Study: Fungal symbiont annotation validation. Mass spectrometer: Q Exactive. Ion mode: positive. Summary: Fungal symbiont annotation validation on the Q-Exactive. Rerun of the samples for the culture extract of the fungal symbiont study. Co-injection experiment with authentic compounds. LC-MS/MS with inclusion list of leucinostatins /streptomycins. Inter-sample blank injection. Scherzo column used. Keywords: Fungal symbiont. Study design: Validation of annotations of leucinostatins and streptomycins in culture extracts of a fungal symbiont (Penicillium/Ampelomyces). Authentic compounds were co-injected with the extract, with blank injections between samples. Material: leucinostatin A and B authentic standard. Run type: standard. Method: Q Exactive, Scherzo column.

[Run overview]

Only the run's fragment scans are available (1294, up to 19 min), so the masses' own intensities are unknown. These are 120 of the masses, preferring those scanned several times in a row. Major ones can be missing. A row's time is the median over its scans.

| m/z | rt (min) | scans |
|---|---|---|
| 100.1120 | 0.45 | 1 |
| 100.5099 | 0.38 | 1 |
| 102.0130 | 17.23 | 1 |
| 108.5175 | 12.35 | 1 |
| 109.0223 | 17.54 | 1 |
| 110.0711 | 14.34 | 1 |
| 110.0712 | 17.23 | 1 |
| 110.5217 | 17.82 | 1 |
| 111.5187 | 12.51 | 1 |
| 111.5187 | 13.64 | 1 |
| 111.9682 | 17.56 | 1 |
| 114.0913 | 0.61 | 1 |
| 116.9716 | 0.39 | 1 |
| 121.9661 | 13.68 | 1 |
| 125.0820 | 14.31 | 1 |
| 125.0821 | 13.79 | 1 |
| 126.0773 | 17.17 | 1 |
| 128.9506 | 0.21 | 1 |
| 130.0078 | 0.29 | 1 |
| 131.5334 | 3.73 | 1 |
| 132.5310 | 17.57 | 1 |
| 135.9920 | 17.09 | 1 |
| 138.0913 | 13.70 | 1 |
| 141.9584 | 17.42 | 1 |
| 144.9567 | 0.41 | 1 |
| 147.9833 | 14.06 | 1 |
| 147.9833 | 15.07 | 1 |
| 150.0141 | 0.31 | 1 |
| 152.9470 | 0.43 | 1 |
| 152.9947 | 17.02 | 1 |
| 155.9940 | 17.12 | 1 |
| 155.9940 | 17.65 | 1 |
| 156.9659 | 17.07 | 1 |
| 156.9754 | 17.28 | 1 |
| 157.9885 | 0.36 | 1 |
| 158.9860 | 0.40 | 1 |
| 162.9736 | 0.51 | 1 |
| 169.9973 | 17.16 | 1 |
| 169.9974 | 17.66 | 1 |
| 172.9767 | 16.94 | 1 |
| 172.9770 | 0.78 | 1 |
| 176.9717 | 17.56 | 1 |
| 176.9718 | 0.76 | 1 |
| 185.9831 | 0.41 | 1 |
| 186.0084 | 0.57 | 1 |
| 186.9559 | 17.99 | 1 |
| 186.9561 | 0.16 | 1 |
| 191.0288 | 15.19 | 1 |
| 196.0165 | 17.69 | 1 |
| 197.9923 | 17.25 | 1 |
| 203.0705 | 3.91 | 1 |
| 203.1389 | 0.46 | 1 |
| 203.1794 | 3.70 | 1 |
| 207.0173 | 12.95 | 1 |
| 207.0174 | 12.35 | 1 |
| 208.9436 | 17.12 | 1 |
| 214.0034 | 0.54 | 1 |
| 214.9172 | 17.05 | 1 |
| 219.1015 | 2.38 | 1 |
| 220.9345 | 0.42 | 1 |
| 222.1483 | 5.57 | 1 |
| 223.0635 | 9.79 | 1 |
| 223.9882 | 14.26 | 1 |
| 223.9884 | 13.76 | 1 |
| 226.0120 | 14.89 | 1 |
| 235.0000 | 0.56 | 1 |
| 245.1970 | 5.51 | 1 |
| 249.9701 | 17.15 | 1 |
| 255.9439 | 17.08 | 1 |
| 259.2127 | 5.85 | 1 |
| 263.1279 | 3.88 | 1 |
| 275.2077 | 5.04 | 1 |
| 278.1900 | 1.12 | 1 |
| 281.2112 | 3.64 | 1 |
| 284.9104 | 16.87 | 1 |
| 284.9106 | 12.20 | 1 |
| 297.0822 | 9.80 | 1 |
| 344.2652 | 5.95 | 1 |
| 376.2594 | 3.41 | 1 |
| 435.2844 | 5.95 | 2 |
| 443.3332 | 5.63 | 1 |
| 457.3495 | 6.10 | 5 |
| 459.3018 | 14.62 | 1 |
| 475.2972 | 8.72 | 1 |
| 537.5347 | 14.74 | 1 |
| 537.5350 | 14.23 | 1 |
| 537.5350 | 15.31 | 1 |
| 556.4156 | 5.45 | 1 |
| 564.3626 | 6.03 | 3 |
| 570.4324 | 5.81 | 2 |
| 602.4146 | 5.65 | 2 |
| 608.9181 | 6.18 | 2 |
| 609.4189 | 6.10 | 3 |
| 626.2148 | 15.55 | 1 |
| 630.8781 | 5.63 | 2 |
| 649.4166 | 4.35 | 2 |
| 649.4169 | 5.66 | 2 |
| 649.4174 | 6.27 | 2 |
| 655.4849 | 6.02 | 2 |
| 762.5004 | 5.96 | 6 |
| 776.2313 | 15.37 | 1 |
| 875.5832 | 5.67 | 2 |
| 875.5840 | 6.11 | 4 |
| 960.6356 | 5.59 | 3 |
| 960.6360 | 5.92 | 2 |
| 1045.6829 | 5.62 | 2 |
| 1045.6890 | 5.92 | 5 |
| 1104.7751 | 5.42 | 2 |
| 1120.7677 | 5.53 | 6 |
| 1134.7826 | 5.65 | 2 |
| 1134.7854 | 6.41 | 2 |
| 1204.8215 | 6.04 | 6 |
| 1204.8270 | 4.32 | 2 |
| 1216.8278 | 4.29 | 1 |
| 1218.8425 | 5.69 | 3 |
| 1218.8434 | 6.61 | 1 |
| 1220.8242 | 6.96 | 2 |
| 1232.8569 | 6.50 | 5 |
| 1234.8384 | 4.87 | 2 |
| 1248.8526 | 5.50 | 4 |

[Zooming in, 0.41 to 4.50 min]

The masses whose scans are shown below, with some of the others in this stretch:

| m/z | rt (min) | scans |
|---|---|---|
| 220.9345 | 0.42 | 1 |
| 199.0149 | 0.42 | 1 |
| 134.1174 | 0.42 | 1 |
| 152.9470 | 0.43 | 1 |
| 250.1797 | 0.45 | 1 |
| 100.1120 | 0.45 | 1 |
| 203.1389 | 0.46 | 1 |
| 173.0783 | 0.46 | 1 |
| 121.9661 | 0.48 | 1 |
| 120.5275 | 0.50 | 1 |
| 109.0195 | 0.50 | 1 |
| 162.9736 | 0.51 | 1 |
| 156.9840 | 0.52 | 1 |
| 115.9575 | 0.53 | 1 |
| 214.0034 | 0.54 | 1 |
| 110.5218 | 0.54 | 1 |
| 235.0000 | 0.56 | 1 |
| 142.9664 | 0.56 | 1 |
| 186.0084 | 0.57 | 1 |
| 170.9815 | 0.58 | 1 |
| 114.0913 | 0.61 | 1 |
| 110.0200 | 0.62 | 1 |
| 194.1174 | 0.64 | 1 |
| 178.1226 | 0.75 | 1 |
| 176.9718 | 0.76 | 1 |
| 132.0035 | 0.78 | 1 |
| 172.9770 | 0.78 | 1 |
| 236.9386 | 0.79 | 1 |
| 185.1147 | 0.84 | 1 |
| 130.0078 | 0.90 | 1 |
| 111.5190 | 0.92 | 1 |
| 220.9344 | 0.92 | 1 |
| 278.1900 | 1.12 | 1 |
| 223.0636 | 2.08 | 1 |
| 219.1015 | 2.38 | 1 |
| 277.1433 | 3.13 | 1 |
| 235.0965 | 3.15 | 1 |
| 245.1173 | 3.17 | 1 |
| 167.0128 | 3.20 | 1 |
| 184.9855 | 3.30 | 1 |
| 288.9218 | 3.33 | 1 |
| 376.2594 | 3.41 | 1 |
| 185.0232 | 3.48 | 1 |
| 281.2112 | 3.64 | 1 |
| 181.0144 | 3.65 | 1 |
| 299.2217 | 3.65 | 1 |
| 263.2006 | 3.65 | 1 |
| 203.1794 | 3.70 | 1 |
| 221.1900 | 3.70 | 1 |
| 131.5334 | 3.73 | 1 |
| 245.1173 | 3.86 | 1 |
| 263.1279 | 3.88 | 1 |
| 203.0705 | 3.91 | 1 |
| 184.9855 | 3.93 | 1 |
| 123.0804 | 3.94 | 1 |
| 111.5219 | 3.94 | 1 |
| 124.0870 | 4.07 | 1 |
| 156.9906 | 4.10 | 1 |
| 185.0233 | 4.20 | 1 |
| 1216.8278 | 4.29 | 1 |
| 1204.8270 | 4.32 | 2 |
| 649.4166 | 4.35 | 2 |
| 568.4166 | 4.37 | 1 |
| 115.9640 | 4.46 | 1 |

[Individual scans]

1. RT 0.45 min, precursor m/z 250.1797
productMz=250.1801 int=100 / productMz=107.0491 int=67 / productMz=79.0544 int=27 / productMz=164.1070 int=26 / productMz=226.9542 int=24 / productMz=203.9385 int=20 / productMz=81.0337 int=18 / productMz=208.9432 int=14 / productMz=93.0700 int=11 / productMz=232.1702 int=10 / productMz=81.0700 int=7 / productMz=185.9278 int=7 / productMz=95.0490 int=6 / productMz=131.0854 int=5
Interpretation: Likely formula C15H23NO2 ([M+H]+, ion C15H24NO2+).
Assigned peaks: 79.0544: C6H7+ | 81.0337: C5H5O+ | 81.0700: C6H9+ | 93.0700: C7H9+ | 95.0490: C6H7O+ | 107.0491: C7H7O+ | 131.0854: C10H11+ | 164.1070: C10H14NO+ (C5H10O lost) | 232.1702: C15H22NO+ (H2O lost) | 250.1801: C15H24NO2+ precursor
Chance of each structure for C15H23NO2 [M+H]+: 30% CC(=CCC1NC(c2ccoc2)CCC1C)CO | 70% none of these

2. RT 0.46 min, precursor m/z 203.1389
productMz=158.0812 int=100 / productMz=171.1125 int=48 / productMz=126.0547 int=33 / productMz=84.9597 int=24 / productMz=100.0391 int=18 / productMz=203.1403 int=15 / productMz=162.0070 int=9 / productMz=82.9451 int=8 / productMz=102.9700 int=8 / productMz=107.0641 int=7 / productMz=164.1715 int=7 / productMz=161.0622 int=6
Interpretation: Ion formula C9H19N2O3+; adduct and structure open.
Assigned peaks: 100.0391: C4H6NO2+ | 126.0547: C6H8NO2+ | 158.0812: C7H12NO3+ (C2H7N lost) | 171.1125: C8H15N2O2+ (CH4O lost) | 203.1403: C9H19N2O3+ precursor

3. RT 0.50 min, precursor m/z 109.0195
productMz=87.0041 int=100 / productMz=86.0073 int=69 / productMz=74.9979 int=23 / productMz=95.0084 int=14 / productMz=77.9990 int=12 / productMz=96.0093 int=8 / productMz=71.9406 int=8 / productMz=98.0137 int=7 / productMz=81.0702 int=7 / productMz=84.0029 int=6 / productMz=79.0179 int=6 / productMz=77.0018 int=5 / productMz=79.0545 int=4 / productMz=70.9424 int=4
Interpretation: No confident formula. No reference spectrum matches.

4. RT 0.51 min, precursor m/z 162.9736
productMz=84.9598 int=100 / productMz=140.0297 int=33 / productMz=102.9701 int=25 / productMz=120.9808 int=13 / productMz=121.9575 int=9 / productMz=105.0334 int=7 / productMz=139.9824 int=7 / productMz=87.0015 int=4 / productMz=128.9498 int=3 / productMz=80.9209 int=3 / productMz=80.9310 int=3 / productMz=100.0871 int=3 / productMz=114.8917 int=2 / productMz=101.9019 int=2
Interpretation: Likely inorganic or metal-containing ion.

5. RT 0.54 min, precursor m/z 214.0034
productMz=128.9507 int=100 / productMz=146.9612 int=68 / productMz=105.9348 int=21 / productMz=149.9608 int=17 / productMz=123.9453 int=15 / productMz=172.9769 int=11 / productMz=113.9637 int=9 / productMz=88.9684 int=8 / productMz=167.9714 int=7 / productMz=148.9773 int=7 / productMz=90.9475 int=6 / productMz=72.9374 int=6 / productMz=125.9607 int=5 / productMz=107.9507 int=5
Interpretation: Likely inorganic or metal-containing ion.

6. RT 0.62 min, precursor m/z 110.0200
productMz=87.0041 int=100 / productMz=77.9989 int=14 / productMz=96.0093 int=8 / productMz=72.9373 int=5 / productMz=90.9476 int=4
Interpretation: Likely inorganic or metal-containing ion.

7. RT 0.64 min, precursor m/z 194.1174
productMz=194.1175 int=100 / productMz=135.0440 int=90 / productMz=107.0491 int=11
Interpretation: Ion formula C11H16NO2+; adduct and structure open.
Assigned peaks: 107.0491: C7H7O+ (C4H9NO lost) | 135.0440: C8H7O2+ (C3H9N lost) | 194.1175: C11H16NO2+ precursor

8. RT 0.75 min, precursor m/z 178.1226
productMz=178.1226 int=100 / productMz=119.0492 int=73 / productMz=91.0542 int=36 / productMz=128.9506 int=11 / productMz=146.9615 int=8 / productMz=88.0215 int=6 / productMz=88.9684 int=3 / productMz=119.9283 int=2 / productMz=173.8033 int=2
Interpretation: Ion formula C11H16NO+; adduct and structure open.
Assigned peaks: 91.0542: C7H7+ (C4H9NO lost) | 119.0492: C8H7O+ (C3H9N lost) | 178.1226: C11H16NO+ precursor

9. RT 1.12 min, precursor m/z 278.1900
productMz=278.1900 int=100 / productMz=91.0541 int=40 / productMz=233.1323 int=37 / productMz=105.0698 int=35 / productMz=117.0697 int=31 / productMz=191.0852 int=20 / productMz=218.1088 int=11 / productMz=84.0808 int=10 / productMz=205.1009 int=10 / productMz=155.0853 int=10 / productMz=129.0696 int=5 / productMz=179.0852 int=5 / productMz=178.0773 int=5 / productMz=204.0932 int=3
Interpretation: Amitriptyline, C20H23N, [M+H]+, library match (level 2). SMILES CN(C)CCC=C1c2ccccc2CCc2ccccc21.
Assigned peaks: 84.0808: C5H10N+ | 91.0541: C7H7+ benzyl/tropylium | 105.0698: C8H9+ | 117.0697: C9H9+ | 129.0696: C10H9+ | 155.0853: C12H11+ | 178.0773: C14H10+• | 179.0852: C14H11+ (C6H13N lost) | 191.0852: C15H11+ (C5H13N lost) | 205.1009: C16H13+ (*C=C1c2ccccc2CCc2ccccc21) | 218.1088: C17H14+• | 233.1323: C18H17+ (C2H7N lost) | 278.1900: C20H24N+ precursor

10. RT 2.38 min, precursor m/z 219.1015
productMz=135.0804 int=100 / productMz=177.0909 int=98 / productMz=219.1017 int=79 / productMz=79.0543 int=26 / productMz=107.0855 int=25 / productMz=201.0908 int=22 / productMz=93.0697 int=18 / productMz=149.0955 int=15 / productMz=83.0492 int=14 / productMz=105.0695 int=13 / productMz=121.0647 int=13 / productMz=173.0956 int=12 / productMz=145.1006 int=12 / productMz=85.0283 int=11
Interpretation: Ion formula C13H15O3+; adduct and structure open.
Assigned peaks: 79.0543: C6H7+ | 83.0492: C5H7O+ | 85.0283: C4H5O2+ | 93.0697: C7H9+ | 105.0695: C8H9+ | 107.0855: C8H11+ | 121.0647: C8H9O+ (C5H6O2 lost) | 135.0804: C9H11O+ (C4H4O2 lost) | 145.1006: C11H13+ (C2H2O3 lost) | 149.0955: C10H13O+ (C3H2O2 lost) | 173.0956: C12H13O+ (CH2O2 lost) | 177.0909: C11H13O2+ (C2H2O lost) | 201.0908: C13H13O2+ (H2O lost) | 219.1017: C13H15O3+ precursor

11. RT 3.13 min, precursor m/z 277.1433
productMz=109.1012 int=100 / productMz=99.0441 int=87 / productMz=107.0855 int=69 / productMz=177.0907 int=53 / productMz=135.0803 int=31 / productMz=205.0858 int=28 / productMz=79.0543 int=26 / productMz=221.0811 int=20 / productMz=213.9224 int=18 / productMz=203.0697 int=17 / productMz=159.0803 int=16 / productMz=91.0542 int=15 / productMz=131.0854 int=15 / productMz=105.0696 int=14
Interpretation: Ion formula C16H21O4+; adduct and structure open.
Assigned peaks: 79.0543: C6H7+ | 91.0542: C7H7+ | 99.0441: C5H7O2+ | 105.0696: C8H9+ | 107.0855: C8H11+ | 109.1012: C8H13+ | 131.0854: C10H11+ | 135.0803: C9H11O+ | 159.0803: C11H11O+ | 177.0907: C11H13O2+ | 203.0697: C12H11O3+ (C4H10O lost) | 205.0858: C12H13O3+ (C4H8O lost) | 221.0811: C12H13O4+ (C4H8 lost)

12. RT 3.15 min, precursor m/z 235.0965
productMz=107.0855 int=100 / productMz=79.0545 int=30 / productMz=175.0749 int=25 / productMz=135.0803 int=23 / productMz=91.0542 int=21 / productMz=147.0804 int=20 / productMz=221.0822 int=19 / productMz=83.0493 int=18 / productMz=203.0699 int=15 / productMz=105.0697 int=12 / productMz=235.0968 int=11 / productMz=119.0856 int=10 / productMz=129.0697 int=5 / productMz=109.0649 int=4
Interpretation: Ion formula C13H15O4+; adduct and structure open.
Assigned peaks: 79.0545: C6H7+ | 83.0493: C5H7O+ | 91.0542: C7H7+ | 105.0697: C8H9+ | 107.0855: C8H11+ | 109.0649: C7H9O+ | 119.0856: C9H11+ | 129.0697: C10H9+ | 135.0803: C9H11O+ | 147.0804: C10H11O+ (C3H4O3 lost) | 175.0749: C11H11O2+ (C2H4O2 lost) | 203.0699: C12H11O3+ (CH4O lost) | 235.0968: C13H15O4+ precursor

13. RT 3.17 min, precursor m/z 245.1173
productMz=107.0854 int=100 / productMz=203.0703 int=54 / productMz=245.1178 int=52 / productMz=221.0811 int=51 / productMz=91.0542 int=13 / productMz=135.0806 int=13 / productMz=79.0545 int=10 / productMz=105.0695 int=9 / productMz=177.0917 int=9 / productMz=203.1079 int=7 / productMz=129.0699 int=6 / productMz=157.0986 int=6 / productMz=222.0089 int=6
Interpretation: Ion formula C15H17O3+; adduct and structure open.
Assigned peaks: 79.0545: C6H7+ | 91.0542: C7H7+ | 105.0695: C8H9+ | 107.0854: C8H11+ | 129.0699: C10H9+ | 135.0806: C9H11O+ | 177.0917: C11H13O2+ (C4H4O lost) | 203.0703: C12H11O3+ (C3H6 lost) | 245.1178: C15H17O3+ precursor
Chance of each structure for C15H18O4 [M+H-H2O]+: 10% Cyclogregatin, CCC=CC=CC1(C)OC2=C(C(=O)CC(C)O2)C1=O | 90% none of these

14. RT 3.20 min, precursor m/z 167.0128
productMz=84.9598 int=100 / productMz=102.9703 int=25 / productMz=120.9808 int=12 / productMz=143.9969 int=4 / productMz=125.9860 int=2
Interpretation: Likely inorganic or metal-containing ion.

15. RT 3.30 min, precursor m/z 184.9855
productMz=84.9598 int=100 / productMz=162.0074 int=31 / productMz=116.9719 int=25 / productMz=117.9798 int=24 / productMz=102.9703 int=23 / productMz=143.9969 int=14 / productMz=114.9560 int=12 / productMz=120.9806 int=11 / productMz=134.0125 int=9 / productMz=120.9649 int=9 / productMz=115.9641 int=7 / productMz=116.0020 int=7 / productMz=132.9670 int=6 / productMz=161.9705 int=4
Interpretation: Likely inorganic or metal-containing ion.

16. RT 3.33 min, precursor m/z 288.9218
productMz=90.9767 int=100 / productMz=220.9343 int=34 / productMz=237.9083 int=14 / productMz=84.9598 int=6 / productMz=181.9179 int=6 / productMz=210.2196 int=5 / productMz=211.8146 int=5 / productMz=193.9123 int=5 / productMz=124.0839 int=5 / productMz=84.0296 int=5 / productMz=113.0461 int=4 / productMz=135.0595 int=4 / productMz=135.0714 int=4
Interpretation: Likely inorganic or metal-containing ion.

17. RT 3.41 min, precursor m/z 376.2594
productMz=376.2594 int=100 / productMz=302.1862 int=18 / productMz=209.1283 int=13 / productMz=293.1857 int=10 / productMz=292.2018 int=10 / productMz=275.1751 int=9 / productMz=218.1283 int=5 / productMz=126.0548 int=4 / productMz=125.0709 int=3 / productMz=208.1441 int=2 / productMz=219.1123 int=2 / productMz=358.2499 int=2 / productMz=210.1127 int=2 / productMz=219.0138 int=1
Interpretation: Tentatively CC(C)(C)C(=O)Nc1cc(NC(=O)C(C)(C)C)cc(NC(=O)C(C)(C)C)c1 or a related isomer (C21H33N3O3, [M+H]+).
Assigned peaks: 125.0709: C6H9N2O+ | 126.0548: C6H8NO2+ | 208.1441: C11H18N3O+ | 209.1283: C11H17N2O2+ | 210.1127: C11H16NO3+ | 218.1283: C12H16N3O+ | 219.1123: C12H15N2O2+ | 275.1751: C16H23N2O2+ | 292.2018: C16H26N3O2+ (C5H8O lost) | 293.1857: C16H25N2O3+ (C5H9N lost) | 302.1862: C17H24N3O2+ (C4H10O lost) | 358.2499: C21H32N3O2+ (H2O lost) | 376.2594: C21H34N3O3+ precursor
Chance of each structure for C21H33N3O3 [M+H]+: 41% CC(C)(C)C(=O)Nc1cc(NC(=O)C(C)(C)C)cc(NC(=O)C(C)(C)C)c1 | 59% none of these

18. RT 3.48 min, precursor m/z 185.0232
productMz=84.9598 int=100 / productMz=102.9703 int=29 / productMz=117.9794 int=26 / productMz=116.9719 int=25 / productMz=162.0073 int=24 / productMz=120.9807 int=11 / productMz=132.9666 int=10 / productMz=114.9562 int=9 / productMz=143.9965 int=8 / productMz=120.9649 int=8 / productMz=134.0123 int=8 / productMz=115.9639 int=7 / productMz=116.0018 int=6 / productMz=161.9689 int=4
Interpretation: Likely inorganic or metal-containing ion.

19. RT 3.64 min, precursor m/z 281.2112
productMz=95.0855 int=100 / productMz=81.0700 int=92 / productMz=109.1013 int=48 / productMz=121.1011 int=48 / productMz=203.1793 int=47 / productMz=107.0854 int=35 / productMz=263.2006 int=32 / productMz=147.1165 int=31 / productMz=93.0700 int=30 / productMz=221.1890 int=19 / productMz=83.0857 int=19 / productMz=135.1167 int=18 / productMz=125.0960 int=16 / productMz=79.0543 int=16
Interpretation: Ion formula C17H29O3+; adduct and structure open.
Assigned peaks: 79.0543: C6H7+ | 81.0700: C6H9+ | 83.0857: C6H11+ | 93.0700: C7H9+ | 95.0855: C7H11+ | 107.0854: C8H11+ | 109.1013: C8H13+ | 121.1011: C9H13+ | 125.0960: C8H13O+ | 135.1167: C10H15+ | 147.1165: C11H15+ | 203.1793: C15H23+ (C2H6O3 lost) | 221.1890: C15H25O+ (C2H4O2 lost) | 263.2006: C17H27O2+ (H2O lost)

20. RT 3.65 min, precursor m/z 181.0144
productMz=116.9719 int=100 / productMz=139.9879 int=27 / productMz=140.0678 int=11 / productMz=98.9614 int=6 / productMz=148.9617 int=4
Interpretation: Likely inorganic or metal-containing ion.

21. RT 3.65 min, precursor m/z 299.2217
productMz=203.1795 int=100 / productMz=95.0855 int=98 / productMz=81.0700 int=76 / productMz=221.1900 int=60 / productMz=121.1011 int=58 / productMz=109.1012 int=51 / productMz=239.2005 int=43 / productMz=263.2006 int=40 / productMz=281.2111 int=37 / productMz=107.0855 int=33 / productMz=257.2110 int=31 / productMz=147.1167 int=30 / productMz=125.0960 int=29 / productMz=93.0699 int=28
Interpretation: Ion formula C17H31O4+; adduct and structure open.
Assigned peaks: 81.0700: C6H9+ | 93.0699: C7H9+ | 95.0855: C7H11+ | 107.0855: C8H11+ | 109.1012: C8H13+ | 121.1011: C9H13+ | 125.0960: C8H13O+ | 147.1167: C11H15+ | 203.1795: C15H23+ | 221.1900: C15H25O+ (C2H6O3 lost) | 239.2005: C15H27O2+ (C2H4O2 lost) | 257.2110: C15H29O3+ (C2H2O lost) | 263.2006: C17H27O2+ (2 H2O lost) | 281.2111: C17H29O3+ (H2O lost)

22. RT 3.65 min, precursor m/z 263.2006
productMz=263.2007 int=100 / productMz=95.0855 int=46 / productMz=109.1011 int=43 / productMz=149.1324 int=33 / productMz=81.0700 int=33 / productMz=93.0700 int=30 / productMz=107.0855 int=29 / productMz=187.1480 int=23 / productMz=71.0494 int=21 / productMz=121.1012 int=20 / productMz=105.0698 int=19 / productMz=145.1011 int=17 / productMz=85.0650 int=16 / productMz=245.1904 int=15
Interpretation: Ion formula C17H27O2+; adduct and structure open.
Assigned peaks: 71.0494: C4H7O+ | 81.0700: C6H9+ | 85.0650: C5H9O+ | 93.0700: C7H9+ | 95.0855: C7H11+ | 105.0698: C8H9+ | 107.0855: C8H11+ | 109.1011: C8H13+ | 121.1012: C9H13+ | 145.1011: C11H13+ | 149.1324: C11H17+ | 187.1480: C14H19+ (C3H8O2 lost) | 245.1904: C17H25O+ (H2O lost) | 263.2007: C17H27O2+ precursor

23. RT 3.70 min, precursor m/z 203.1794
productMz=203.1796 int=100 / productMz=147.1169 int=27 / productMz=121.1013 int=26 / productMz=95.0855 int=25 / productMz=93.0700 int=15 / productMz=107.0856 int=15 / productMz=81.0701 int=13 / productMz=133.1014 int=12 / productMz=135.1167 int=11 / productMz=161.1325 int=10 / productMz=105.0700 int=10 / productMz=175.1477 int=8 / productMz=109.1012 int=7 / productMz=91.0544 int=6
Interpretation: Ion formula C15H23+; adduct and structure open.
Assigned peaks: 81.0701: C6H9+ | 91.0544: C7H7+ | 93.0700: C7H9+ | 95.0855: C7H11+ | 105.0700: C8H9+ (C7H14 lost) | 107.0856: C8H11+ (C7H12 lost) | 109.1012: C8H13+ (C7H10 lost) | 121.1013: C9H13+ (C6H10 lost) | 133.1014: C10H13+ (C5H10 lost) | 135.1167: C10H15+ (C5H8 lost) | 147.1169: C11H15+ (C4H8 lost) | 161.1325: C12H17+ (C3H6 lost) | 175.1477: C13H19+ (C2H4 lost) | 203.1796: C15H23+ precursor

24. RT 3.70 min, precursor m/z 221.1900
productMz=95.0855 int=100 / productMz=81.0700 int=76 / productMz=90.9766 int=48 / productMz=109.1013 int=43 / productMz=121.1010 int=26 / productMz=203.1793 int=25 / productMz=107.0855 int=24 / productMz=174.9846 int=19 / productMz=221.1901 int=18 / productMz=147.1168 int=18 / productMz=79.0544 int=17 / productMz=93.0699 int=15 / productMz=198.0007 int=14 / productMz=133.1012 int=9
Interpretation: Ion formula C15H25O+; adduct and structure open.
Assigned peaks: 79.0544: C6H7+ | 81.0700: C6H9+ | 93.0699: C7H9+ | 95.0855: C7H11+ | 107.0855: C8H11+ | 109.1013: C8H13+ | 121.1010: C9H13+ | 133.1012: C10H13+ (C5H12O lost) | 147.1168: C11H15+ (C4H10O lost) | 203.1793: C15H23+ (H2O lost) | 221.1901: C15H25O+ precursor

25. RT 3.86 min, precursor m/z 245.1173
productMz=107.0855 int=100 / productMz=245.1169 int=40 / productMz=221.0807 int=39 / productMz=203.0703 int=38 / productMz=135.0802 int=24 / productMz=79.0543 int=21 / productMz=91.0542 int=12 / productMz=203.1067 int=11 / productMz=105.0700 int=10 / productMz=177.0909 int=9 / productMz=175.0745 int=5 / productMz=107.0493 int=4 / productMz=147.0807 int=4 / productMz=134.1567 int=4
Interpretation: Ion formula C15H17O3+; adduct and structure open.
Assigned peaks: 79.0543: C6H7+ | 91.0542: C7H7+ | 105.0700: C8H9+ | 107.0493: C7H7O+ | 107.0855: C8H11+ | 135.0802: C9H11O+ | 147.0807: C10H11O+ (C5H6O2 lost) | 175.0745: C11H11O2+ (C4H6O lost) | 177.0909: C11H13O2+ (C4H4O lost) | 203.0703: C12H11O3+ (C3H6 lost) | 203.1067: C13H15O2+ (C2H2O lost) | 245.1169: C15H17O3+ precursor

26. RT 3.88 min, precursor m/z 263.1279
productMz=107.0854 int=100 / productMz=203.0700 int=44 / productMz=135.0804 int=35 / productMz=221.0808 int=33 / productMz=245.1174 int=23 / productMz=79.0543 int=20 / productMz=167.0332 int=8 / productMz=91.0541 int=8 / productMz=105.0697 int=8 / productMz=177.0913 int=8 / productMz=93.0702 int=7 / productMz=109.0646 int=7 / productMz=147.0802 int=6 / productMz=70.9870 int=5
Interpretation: Ion formula C15H19O4+; adduct and structure open.
Assigned peaks: 79.0543: C6H7+ | 91.0541: C7H7+ | 93.0702: C7H9+ | 105.0697: C8H9+ | 107.0854: C8H11+ | 109.0646: C7H9O+ | 135.0804: C9H11O+ | 147.0802: C10H11O+ | 167.0332: C8H7O4+ (C7H12 lost) | 177.0913: C11H13O2+ (C4H6O2 lost) | 203.0700: C12H11O3+ (C3H8O lost) | 221.0808: C12H13O4+ (C3H6 lost) | 245.1174: C15H17O3+ (H2O lost)

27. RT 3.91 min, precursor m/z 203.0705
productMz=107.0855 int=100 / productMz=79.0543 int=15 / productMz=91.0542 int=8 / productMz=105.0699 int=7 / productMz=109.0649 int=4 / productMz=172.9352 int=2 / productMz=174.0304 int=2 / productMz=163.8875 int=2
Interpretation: Ion formula probably C12H11O3+.

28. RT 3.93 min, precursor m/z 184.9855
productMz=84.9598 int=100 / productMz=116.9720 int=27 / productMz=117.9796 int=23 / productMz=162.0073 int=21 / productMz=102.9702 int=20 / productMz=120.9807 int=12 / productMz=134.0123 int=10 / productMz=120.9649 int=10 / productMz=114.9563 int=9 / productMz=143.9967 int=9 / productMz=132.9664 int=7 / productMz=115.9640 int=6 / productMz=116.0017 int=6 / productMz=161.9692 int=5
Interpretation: Likely inorganic or metal-containing ion.

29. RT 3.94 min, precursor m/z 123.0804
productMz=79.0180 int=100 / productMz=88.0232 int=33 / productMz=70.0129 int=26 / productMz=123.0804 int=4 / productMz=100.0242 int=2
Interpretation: Likely formula C8H10O ([M+H]+, ion C8H11O+).
Assigned peaks: 79.0180: C5H3O+ (C3H8 lost) | 123.0804: C8H11O+ precursor
Chance of each structure for C8H10O [M+H]+: 26% 4-Methylbenzyl alcohol, Cc1ccc(CO)cc1 | 74% none of these

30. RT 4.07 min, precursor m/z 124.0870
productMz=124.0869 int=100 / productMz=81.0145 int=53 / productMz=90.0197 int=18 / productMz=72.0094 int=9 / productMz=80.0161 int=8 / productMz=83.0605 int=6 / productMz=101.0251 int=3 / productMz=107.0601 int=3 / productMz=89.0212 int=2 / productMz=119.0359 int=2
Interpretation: Ion formula probably C6H10N3+.

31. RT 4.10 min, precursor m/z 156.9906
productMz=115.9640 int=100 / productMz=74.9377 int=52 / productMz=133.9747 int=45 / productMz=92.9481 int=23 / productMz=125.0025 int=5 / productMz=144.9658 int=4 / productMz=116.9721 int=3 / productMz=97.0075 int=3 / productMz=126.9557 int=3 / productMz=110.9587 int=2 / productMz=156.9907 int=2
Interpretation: Likely inorganic or metal-containing ion.

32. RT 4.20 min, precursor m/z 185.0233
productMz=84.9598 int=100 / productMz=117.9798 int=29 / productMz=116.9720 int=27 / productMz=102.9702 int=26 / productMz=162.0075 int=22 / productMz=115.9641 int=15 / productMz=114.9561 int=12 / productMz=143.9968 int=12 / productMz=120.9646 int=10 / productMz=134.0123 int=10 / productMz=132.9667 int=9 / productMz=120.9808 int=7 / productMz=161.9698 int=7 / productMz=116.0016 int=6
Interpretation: Likely inorganic or metal-containing ion.

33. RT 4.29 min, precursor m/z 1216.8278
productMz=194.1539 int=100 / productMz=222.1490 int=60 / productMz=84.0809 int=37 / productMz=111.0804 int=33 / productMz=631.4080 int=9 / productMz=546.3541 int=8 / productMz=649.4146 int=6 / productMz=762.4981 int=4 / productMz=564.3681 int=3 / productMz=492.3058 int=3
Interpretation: Likely formula C62H109N11O13 ([M+H]+, ion C62H110N11O13+).
Assigned peaks: 84.0809: C5H10N+ | 111.0804: C7H11O+ | 194.1539: C12H20NO+ | 222.1490: C13H20NO2+
Chance of each structure for C62H109N11O13 [M+H]+: 13% CCC(=O)CC(O)CC(C)CC(NC(=O)C1CC(C)CN1C(=O)C=CC(C)CC)C(=O)NC(C(=O)NC(C)(C)C(=O)NC(CC(C)C)C(=O)NC(CC(C)C)C(=O)NC(C)(C)C(=O)NC(C)(C)C(=O)NCCC(=O)N1CCN(C)CC1)C(O)C(C)C (in silico) | 87% none of these

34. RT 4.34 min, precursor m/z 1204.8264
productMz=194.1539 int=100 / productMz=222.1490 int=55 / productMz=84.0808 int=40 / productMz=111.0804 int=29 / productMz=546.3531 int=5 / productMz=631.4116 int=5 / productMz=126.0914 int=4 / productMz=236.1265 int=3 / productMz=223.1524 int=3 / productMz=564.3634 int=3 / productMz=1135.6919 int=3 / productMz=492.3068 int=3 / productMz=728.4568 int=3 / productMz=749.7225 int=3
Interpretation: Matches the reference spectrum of Leucinostatin B. Formula C61H109N11O13, ion [M+H]+, structure CCC(=O)CC(O)CC(C)CC(NC(=O)C1CC(C)CN1C(=O)C=CC(C)CC)C(=O)NC(C(=O)NC(C)(C)C(=O)NC(CC(C)C)C(=O)NC(CC(C)C)C(=O)NC(C)(C)C(=O)NC(C)(C)C(=O)NCCC(=O)NC(C)CNC)C(O)C(C)C. A positional isomer or stereoisomer could give the same spectrum.
Assigned peaks: 84.0808: C5H10N+ | 111.0804: C7H11O+ | 126.0914: C7H12NO+ | 194.1539: C12H20NO+ | 222.1490: C13H20NO2+

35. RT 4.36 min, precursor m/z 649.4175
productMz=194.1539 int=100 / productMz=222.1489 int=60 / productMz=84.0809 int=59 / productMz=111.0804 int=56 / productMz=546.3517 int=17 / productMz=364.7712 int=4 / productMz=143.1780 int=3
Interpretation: No confident formula. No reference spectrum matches.

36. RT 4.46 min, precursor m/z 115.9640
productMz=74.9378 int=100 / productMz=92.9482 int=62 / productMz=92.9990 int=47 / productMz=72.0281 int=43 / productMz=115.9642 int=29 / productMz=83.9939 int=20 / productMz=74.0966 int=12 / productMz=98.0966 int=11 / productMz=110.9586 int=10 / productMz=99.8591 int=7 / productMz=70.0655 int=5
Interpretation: No confident formula. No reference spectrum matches.

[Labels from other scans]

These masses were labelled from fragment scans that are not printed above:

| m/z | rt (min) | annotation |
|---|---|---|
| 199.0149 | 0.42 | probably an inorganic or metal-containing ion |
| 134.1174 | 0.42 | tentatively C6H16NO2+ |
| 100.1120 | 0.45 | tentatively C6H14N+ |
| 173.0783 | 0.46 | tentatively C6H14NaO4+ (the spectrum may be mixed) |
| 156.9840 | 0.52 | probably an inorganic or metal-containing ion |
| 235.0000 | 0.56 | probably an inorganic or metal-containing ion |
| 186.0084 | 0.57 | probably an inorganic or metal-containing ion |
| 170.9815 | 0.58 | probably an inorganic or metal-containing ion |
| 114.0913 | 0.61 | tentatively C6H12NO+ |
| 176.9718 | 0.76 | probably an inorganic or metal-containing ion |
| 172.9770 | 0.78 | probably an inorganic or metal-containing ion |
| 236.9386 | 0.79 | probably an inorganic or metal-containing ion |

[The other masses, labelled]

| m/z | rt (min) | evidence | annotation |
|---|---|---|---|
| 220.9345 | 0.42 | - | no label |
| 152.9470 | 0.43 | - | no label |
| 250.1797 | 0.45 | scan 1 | probably C15H23NO2 [M+H]+ |
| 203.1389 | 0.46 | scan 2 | C9H19N2O3+ |
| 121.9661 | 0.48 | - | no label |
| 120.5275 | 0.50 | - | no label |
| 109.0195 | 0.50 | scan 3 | no label |
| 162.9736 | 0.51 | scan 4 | probably an inorganic or metal-containing ion |
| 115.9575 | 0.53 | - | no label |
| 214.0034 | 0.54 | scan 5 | probably an inorganic or metal-containing ion |
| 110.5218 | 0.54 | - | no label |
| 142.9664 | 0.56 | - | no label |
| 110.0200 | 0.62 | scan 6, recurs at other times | probably an inorganic or metal-containing ion (perhaps background, or a peak's tail) |
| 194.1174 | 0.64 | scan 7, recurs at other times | C11H16NO2+ (perhaps background, or a peak's tail) |
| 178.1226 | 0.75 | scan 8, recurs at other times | C11H16NO+ (perhaps background, or a peak's tail) |
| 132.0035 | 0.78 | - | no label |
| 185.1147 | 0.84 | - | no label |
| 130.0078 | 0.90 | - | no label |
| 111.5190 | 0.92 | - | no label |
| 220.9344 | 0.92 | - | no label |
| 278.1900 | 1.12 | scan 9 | putatively Amitriptyline, C20H23N [M+H]+ |
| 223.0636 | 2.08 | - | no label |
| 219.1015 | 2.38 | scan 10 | C13H15O3+ |
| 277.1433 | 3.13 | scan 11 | C16H21O4+ |
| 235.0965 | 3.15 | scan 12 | C13H15O4+ |
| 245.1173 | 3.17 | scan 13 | C15H17O3+ |
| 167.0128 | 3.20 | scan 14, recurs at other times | probably an inorganic or metal-containing ion (perhaps background, or a peak's tail) |
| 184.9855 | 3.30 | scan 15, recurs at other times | probably an inorganic or metal-containing ion (perhaps background, or a peak's tail) |
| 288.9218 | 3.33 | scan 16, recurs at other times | probably an inorganic or metal-containing ion (perhaps background, or a peak's tail) |
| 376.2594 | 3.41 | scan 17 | tentatively CC(C)(C)C(=O)Nc1cc(NC(=O)C(C)(C)C)cc(NC(=O)C(C)(C)C)c1 or an isomer, C21H33N3O3 [M+H]+, usually a lab contaminant |
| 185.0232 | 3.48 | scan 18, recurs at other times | probably an inorganic or metal-containing ion (perhaps background, or a peak's tail) |
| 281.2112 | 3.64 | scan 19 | C17H29O3+ |
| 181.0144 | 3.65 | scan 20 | probably an inorganic or metal-containing ion |
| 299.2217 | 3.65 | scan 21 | C17H31O4+ |
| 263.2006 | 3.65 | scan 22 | C17H27O2+ |
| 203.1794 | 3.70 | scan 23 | C15H23+ |
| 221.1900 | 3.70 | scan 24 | C15H25O+ |
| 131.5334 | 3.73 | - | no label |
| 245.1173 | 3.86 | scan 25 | C15H17O3+ |
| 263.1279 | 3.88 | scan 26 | C15H19O4+ |
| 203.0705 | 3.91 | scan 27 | tentatively C12H11O3+ |
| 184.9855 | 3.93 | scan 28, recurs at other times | probably an inorganic or metal-containing ion (perhaps background, or a peak's tail) |
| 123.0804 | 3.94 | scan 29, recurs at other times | probably C8H10O [M+H]+ (perhaps background, or a peak's tail) |
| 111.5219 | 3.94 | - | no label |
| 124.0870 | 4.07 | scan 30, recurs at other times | tentatively C6H10N3+ (perhaps background, or a peak's tail) |
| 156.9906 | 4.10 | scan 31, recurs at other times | probably an inorganic or metal-containing ion (perhaps background, or a peak's tail) |
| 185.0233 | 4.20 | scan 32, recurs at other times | probably an inorganic or metal-containing ion (perhaps background, or a peak's tail) |
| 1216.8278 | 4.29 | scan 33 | probably C62H109N11O13 [M+H]+ |
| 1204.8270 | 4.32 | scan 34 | putatively Leucinostatin B or an isomer, C61H109N11O13 [M+H]+ |
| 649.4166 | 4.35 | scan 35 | no label |
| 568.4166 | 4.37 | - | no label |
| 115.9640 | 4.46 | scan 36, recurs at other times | no label (perhaps background, or a peak's tail) |